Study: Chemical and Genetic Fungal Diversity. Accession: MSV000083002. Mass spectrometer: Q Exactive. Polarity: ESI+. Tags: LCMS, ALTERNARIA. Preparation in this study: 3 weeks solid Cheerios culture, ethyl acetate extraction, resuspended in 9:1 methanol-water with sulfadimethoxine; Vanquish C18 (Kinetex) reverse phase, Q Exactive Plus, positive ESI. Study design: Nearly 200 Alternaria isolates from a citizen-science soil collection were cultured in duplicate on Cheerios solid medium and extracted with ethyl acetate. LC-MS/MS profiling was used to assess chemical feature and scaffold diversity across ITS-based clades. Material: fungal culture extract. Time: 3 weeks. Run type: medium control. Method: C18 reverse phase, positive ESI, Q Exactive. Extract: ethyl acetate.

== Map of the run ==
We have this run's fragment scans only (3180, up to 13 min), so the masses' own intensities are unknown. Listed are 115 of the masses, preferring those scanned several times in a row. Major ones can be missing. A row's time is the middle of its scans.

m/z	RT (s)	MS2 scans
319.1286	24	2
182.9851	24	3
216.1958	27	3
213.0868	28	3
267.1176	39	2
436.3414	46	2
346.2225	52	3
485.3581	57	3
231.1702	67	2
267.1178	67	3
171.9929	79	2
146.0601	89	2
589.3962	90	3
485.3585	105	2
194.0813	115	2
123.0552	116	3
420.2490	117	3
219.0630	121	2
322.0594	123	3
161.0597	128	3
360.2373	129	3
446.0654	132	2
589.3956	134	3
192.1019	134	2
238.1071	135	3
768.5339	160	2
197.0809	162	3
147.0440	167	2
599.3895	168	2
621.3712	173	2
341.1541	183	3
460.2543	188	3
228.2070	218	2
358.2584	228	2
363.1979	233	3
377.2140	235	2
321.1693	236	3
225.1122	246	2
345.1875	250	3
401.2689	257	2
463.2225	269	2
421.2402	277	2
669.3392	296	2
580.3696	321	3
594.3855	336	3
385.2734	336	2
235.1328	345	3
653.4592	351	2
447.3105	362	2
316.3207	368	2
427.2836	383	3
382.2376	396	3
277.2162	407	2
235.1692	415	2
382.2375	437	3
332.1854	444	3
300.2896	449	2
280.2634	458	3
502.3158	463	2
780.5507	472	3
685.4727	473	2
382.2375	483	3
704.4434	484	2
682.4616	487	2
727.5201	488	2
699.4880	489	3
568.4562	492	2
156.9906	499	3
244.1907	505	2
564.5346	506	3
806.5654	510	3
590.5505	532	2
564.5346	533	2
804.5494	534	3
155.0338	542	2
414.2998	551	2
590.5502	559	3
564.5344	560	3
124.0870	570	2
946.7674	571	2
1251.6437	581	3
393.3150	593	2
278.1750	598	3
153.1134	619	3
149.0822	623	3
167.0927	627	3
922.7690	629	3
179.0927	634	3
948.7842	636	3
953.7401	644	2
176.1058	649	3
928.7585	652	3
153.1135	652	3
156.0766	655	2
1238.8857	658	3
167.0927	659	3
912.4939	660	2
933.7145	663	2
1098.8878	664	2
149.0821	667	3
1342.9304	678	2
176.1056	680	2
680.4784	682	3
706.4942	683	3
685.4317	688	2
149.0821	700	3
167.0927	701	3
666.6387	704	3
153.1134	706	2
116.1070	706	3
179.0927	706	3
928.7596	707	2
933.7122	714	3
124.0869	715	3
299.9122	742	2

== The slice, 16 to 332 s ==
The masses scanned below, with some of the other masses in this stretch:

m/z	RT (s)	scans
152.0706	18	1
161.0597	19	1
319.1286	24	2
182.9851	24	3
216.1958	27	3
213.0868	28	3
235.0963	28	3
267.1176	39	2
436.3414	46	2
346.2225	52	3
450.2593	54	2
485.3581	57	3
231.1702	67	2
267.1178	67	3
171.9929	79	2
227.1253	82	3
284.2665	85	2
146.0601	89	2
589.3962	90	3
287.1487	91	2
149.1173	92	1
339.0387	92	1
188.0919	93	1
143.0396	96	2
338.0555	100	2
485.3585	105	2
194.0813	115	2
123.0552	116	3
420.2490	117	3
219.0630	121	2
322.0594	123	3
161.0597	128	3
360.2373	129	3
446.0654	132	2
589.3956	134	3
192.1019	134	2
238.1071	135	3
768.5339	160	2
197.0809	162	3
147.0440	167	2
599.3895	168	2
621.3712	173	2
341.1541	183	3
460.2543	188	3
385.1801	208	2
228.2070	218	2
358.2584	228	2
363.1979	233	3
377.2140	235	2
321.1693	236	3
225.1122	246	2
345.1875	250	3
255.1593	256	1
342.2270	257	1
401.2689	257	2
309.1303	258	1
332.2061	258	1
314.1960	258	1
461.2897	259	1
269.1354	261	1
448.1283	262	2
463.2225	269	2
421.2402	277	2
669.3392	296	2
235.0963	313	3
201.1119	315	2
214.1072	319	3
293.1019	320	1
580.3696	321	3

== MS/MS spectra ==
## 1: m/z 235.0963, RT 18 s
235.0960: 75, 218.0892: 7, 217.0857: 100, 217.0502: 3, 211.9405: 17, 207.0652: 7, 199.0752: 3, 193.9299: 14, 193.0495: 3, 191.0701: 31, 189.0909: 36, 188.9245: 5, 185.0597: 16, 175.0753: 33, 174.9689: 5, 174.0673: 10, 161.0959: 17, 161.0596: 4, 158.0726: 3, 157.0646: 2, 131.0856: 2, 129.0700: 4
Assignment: C13H15O4+; most likely C13H14O4 as [M+H]+. No structure assigned.

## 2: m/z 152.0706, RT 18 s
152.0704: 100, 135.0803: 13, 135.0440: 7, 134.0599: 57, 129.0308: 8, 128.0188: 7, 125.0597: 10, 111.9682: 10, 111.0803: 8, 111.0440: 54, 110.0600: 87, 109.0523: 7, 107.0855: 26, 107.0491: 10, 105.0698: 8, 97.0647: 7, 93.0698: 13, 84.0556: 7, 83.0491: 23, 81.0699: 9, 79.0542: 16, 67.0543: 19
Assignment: Assigned ions: 134.0599 C8H8NO+, 110.0600 C6H8NO+. Composition C8H10NO2+; not identified further.

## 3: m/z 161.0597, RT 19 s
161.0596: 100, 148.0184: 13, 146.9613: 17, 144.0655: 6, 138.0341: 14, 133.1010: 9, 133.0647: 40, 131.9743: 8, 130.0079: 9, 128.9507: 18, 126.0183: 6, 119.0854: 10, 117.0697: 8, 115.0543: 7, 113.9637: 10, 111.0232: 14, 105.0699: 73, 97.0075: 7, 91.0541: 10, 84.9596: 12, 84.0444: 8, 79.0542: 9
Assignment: Composition C10H9O2+; not identified further. May be an in-source fragment.

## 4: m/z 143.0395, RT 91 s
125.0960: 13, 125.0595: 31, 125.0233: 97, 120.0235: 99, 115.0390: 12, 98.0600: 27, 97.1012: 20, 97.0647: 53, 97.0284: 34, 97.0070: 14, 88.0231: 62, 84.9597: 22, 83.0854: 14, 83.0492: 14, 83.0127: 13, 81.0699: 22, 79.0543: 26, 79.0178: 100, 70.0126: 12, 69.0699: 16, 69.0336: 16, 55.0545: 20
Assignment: Fragments with one fitting formula: 98.0600 C5H8NO+, 97.0647 C6H9O+, 81.0699 C6H9+, 79.0543 C6H7+, 69.0699 C5H9+.

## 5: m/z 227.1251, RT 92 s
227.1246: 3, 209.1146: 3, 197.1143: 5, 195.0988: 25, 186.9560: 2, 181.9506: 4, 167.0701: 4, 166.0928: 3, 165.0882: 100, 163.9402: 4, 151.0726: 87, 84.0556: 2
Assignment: Ranked ion formulas (unconfirmed): C10H20NaO4+, score 0.12. Losses from the precursor: CH4O to 195.0988.

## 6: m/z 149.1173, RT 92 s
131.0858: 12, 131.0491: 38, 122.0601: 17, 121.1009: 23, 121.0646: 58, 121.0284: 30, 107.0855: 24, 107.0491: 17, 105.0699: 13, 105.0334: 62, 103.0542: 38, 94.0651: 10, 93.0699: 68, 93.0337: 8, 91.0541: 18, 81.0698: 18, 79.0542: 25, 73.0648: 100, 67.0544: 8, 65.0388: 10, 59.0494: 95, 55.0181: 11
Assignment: C7H17O3+; most likely C7H16O3 as [M+H]+. No structure assigned.

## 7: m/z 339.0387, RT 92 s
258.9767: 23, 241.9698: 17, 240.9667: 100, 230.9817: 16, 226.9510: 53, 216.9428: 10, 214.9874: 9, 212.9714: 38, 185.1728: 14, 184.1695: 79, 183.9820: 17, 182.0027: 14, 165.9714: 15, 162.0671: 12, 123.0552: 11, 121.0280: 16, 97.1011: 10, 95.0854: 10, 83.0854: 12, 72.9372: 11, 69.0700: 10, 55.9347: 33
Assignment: Reads as iron adduct ion (FeC13H17NO6+).

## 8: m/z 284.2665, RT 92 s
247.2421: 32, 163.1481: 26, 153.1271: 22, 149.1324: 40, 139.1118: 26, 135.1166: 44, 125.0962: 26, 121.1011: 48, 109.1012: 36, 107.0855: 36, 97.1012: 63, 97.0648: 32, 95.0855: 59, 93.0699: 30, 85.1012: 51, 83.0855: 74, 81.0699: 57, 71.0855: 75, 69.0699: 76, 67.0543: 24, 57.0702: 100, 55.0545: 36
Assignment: Tentative composition C18H35O2+. The selected precursor is its M+1 isotope peak.

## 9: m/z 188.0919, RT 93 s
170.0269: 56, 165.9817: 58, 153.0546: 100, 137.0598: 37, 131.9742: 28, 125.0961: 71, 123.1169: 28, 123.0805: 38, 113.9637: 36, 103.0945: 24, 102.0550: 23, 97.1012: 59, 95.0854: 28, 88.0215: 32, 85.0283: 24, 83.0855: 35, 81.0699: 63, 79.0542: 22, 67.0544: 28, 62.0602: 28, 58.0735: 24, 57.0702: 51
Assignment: Composition C8H14NO4+; not identified further. This scan alone may not settle the call.

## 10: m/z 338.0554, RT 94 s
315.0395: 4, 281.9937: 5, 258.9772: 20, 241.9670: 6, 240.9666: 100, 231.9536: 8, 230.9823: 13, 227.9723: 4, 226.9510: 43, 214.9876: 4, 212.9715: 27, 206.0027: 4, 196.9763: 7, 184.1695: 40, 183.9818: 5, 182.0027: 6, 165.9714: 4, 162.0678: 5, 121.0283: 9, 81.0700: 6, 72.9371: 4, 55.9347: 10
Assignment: Reads as inorganic or metal-containing ion. This scan alone may not settle the call.

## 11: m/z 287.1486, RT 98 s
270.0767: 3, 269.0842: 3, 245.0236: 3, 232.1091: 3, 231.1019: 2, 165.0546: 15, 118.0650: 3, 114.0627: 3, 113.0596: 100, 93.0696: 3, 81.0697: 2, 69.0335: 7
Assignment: Peaks explained: 113.0596 C6H9O2+, 69.0335 C4H5O+. [M+H]+ of C14H22O6; best candidate, uncertain: C=C(C)C(=O)OCCOCCOCCOC(=O)C(=C)C. Likely class: Carboxylic acids and derivatives.
Chance of each structure for C14H22O6 [M+H]+: C=C(C)C(=O)OCCOCCOCCOC(=O)C(=C)C (69%); something else (31%)

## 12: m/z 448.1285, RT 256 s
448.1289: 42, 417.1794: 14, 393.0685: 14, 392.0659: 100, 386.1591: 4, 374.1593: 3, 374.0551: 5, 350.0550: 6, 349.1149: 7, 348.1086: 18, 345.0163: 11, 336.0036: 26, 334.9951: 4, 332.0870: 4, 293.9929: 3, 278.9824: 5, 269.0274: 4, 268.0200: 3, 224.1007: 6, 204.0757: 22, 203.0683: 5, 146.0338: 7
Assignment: Losses from the precursor: C4H8 to 392.0659.

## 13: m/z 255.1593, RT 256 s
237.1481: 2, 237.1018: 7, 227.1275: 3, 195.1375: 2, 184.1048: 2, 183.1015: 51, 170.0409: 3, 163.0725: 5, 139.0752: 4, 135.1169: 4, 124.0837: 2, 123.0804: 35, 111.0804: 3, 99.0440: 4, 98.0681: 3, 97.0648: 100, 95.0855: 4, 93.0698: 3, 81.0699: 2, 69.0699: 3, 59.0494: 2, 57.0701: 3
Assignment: Assigned product ions: 183.1015 C10H15O3+, 123.0804 C8H11O+, 97.0648 C6H9O+. C14H23O4+; most likely C14H22O4 as [M+H]+. No structure assigned.

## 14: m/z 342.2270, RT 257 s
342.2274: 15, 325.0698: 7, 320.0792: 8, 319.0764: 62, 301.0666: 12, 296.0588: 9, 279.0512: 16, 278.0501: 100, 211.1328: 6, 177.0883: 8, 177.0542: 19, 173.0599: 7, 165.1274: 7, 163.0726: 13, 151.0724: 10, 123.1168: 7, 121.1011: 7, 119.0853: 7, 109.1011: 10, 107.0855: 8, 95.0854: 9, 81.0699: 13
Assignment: Composition C18H32NO5+; not identified further. This scan alone may not settle the call. Some main peaks are unassigned, so the spectrum may be mixed.

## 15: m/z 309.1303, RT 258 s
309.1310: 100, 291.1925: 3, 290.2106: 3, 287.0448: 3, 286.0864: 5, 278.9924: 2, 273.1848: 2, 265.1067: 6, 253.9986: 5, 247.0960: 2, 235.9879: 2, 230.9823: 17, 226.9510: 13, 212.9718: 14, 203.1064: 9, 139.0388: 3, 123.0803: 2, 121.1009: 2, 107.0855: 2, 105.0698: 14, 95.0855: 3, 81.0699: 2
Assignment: Tentative composition C14H22NaO6+. This scan alone may not settle the call.

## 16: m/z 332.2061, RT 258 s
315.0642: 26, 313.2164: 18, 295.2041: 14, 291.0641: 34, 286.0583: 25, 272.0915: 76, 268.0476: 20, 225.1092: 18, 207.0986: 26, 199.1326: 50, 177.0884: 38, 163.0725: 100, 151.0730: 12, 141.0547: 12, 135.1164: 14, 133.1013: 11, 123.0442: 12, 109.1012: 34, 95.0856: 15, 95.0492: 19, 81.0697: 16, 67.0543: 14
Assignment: Tentative composition C16H30NO6+. This scan alone may not settle the call. Some main peaks are unassigned, so the spectrum may be mixed.

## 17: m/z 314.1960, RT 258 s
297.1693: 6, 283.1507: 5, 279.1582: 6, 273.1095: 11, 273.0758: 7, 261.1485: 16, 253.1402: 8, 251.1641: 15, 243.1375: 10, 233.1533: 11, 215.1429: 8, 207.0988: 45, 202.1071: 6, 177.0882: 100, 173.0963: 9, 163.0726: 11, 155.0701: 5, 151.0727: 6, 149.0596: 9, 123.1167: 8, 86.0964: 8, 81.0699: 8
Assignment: Peaks explained: 261.1485 C16H21O3+, 251.1641 C15H23O3+. C16H28NO5+; most likely C16H24O5 as [M+NH4]+. No structure assigned. Some main peaks are unassigned, so the spectrum may be mixed.

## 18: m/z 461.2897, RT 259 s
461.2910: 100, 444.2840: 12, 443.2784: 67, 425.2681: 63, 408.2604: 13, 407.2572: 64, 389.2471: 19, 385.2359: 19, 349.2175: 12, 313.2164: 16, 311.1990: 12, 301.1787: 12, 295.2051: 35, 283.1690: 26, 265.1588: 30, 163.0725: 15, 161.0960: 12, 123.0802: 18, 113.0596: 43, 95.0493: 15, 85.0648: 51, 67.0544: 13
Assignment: C27H41O6+; most likely C27H40O6 as [M+H]+. No structure assigned.

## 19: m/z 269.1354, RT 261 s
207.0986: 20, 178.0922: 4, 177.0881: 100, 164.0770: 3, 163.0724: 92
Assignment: Ranked ion formulas (unconfirmed): C12H22NaO5+, score 0.11.

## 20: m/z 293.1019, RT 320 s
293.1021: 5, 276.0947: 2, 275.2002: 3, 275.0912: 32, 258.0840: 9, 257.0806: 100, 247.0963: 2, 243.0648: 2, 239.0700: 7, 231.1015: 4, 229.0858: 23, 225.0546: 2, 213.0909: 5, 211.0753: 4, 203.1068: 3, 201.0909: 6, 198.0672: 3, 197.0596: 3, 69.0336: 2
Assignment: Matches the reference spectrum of Altenuene. Formula C15H16O6, ion [M+H]+, structure COc1cc(O)c2c(c1)C1=CC(O)C(O)CC1(C)OC2=O. A positional isomer or stereoisomer could give the same spectrum. Compound class: Organoheterocyclic compounds / Benzopyrans.

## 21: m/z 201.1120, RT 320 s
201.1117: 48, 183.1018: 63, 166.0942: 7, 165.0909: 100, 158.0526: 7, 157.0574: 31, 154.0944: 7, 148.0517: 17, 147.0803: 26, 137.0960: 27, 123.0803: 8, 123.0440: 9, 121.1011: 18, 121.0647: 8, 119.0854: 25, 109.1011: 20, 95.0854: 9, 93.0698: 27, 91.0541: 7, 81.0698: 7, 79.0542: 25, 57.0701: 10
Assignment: C10H17O4+; most likely C10H16O4 as [M+H]+. No structure assigned.

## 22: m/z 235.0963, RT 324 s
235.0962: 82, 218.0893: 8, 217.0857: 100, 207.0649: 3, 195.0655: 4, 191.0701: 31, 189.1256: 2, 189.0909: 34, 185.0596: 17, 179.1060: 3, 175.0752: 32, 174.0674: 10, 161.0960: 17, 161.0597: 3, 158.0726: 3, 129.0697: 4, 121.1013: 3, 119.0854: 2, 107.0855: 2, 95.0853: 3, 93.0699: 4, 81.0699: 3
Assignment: C13H15O4+; most likely C13H14O4 as [M+H]+. No structure assigned.

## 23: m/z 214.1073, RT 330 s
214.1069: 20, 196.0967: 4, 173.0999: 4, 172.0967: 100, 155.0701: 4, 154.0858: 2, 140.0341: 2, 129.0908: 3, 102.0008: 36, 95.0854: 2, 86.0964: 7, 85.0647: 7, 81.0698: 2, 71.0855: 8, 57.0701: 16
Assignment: Composition C10H16NO4+; not identified further.

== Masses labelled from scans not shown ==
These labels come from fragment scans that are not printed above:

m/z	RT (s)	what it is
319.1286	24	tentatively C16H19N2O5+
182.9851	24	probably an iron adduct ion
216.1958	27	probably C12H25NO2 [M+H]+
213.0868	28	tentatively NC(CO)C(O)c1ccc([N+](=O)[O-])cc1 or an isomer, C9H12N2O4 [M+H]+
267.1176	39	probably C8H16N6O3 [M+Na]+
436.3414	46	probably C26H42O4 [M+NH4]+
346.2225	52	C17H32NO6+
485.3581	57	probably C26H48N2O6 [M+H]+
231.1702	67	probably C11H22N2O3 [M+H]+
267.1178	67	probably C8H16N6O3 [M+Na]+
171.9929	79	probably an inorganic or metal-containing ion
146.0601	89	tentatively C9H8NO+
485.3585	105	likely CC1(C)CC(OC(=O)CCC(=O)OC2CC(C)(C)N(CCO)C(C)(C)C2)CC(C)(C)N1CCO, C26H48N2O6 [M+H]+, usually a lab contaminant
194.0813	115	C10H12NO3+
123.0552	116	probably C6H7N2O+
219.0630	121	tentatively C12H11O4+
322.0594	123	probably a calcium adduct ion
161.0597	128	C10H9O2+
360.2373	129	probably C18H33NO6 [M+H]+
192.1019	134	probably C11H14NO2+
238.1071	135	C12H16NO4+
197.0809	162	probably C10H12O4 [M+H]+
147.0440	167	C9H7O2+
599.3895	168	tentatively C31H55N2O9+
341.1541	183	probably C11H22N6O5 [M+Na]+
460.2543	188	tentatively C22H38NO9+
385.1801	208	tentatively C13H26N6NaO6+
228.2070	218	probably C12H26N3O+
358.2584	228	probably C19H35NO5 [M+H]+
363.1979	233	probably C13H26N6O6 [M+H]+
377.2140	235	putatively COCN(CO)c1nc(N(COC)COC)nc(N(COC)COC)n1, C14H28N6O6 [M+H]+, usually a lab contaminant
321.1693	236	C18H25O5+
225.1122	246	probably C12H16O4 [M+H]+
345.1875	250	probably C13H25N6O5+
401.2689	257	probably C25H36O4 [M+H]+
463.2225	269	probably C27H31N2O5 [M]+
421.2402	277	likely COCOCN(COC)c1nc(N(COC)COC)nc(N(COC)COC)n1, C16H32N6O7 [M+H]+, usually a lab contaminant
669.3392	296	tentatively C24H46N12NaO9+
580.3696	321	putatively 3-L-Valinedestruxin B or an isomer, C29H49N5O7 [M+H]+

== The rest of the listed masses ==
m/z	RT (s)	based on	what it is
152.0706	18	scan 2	C8H10NO2+
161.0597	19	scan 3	C10H9O2+
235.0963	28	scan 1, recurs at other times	probably C13H14O4 [M+H]+ (perhaps background, or a peak's tail)
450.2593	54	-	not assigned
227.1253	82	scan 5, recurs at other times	not assigned (perhaps background, or a peak's tail)
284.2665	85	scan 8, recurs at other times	perhaps an isotope peak of C18H35O2+ (perhaps background, or a peak's tail)
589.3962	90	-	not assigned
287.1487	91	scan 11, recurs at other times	tentatively C=C(C)C(=O)OCCOCCOCCOC(=O)C(=C)C, C14H22O6 [M+H]+, usually a lab contaminant (perhaps background, or a peak's tail)
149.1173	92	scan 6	probably C7H16O3 [M+H]+
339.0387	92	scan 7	probably an iron adduct ion
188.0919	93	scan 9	probably C8H14NO4+
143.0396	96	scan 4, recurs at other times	not assigned (perhaps background, or a peak's tail)
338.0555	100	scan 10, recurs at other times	probably an inorganic or metal-containing ion (perhaps background, or a peak's tail)
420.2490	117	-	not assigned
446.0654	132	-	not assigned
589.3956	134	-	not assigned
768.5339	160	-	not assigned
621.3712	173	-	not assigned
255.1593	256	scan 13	probably C14H22O4 [M+H]+
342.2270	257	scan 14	probably C18H32NO5+ (the spectrum may be mixed)
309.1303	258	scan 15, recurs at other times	tentatively C14H22NaO6+ (perhaps background, or a peak's tail)
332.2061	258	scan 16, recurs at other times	tentatively C16H30NO6+ (the spectrum may be mixed) (perhaps background, or a peak's tail)
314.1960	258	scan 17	probably C16H24O5 [M+NH4]+ (the spectrum may be mixed)
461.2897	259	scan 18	probably C27H40O6 [M+H]+
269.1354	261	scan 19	not assigned
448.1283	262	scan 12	not assigned
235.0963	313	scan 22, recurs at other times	probably C13H14O4 [M+H]+ (perhaps background, or a peak's tail)
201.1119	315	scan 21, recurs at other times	probably C10H16O4 [M+H]+ (perhaps background, or a peak's tail)
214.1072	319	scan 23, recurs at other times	C10H16NO4+ (perhaps background, or a peak's tail)
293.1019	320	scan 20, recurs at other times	putatively Altenuene, C15H16O6 [M+H]+ (perhaps background, or a peak's tail)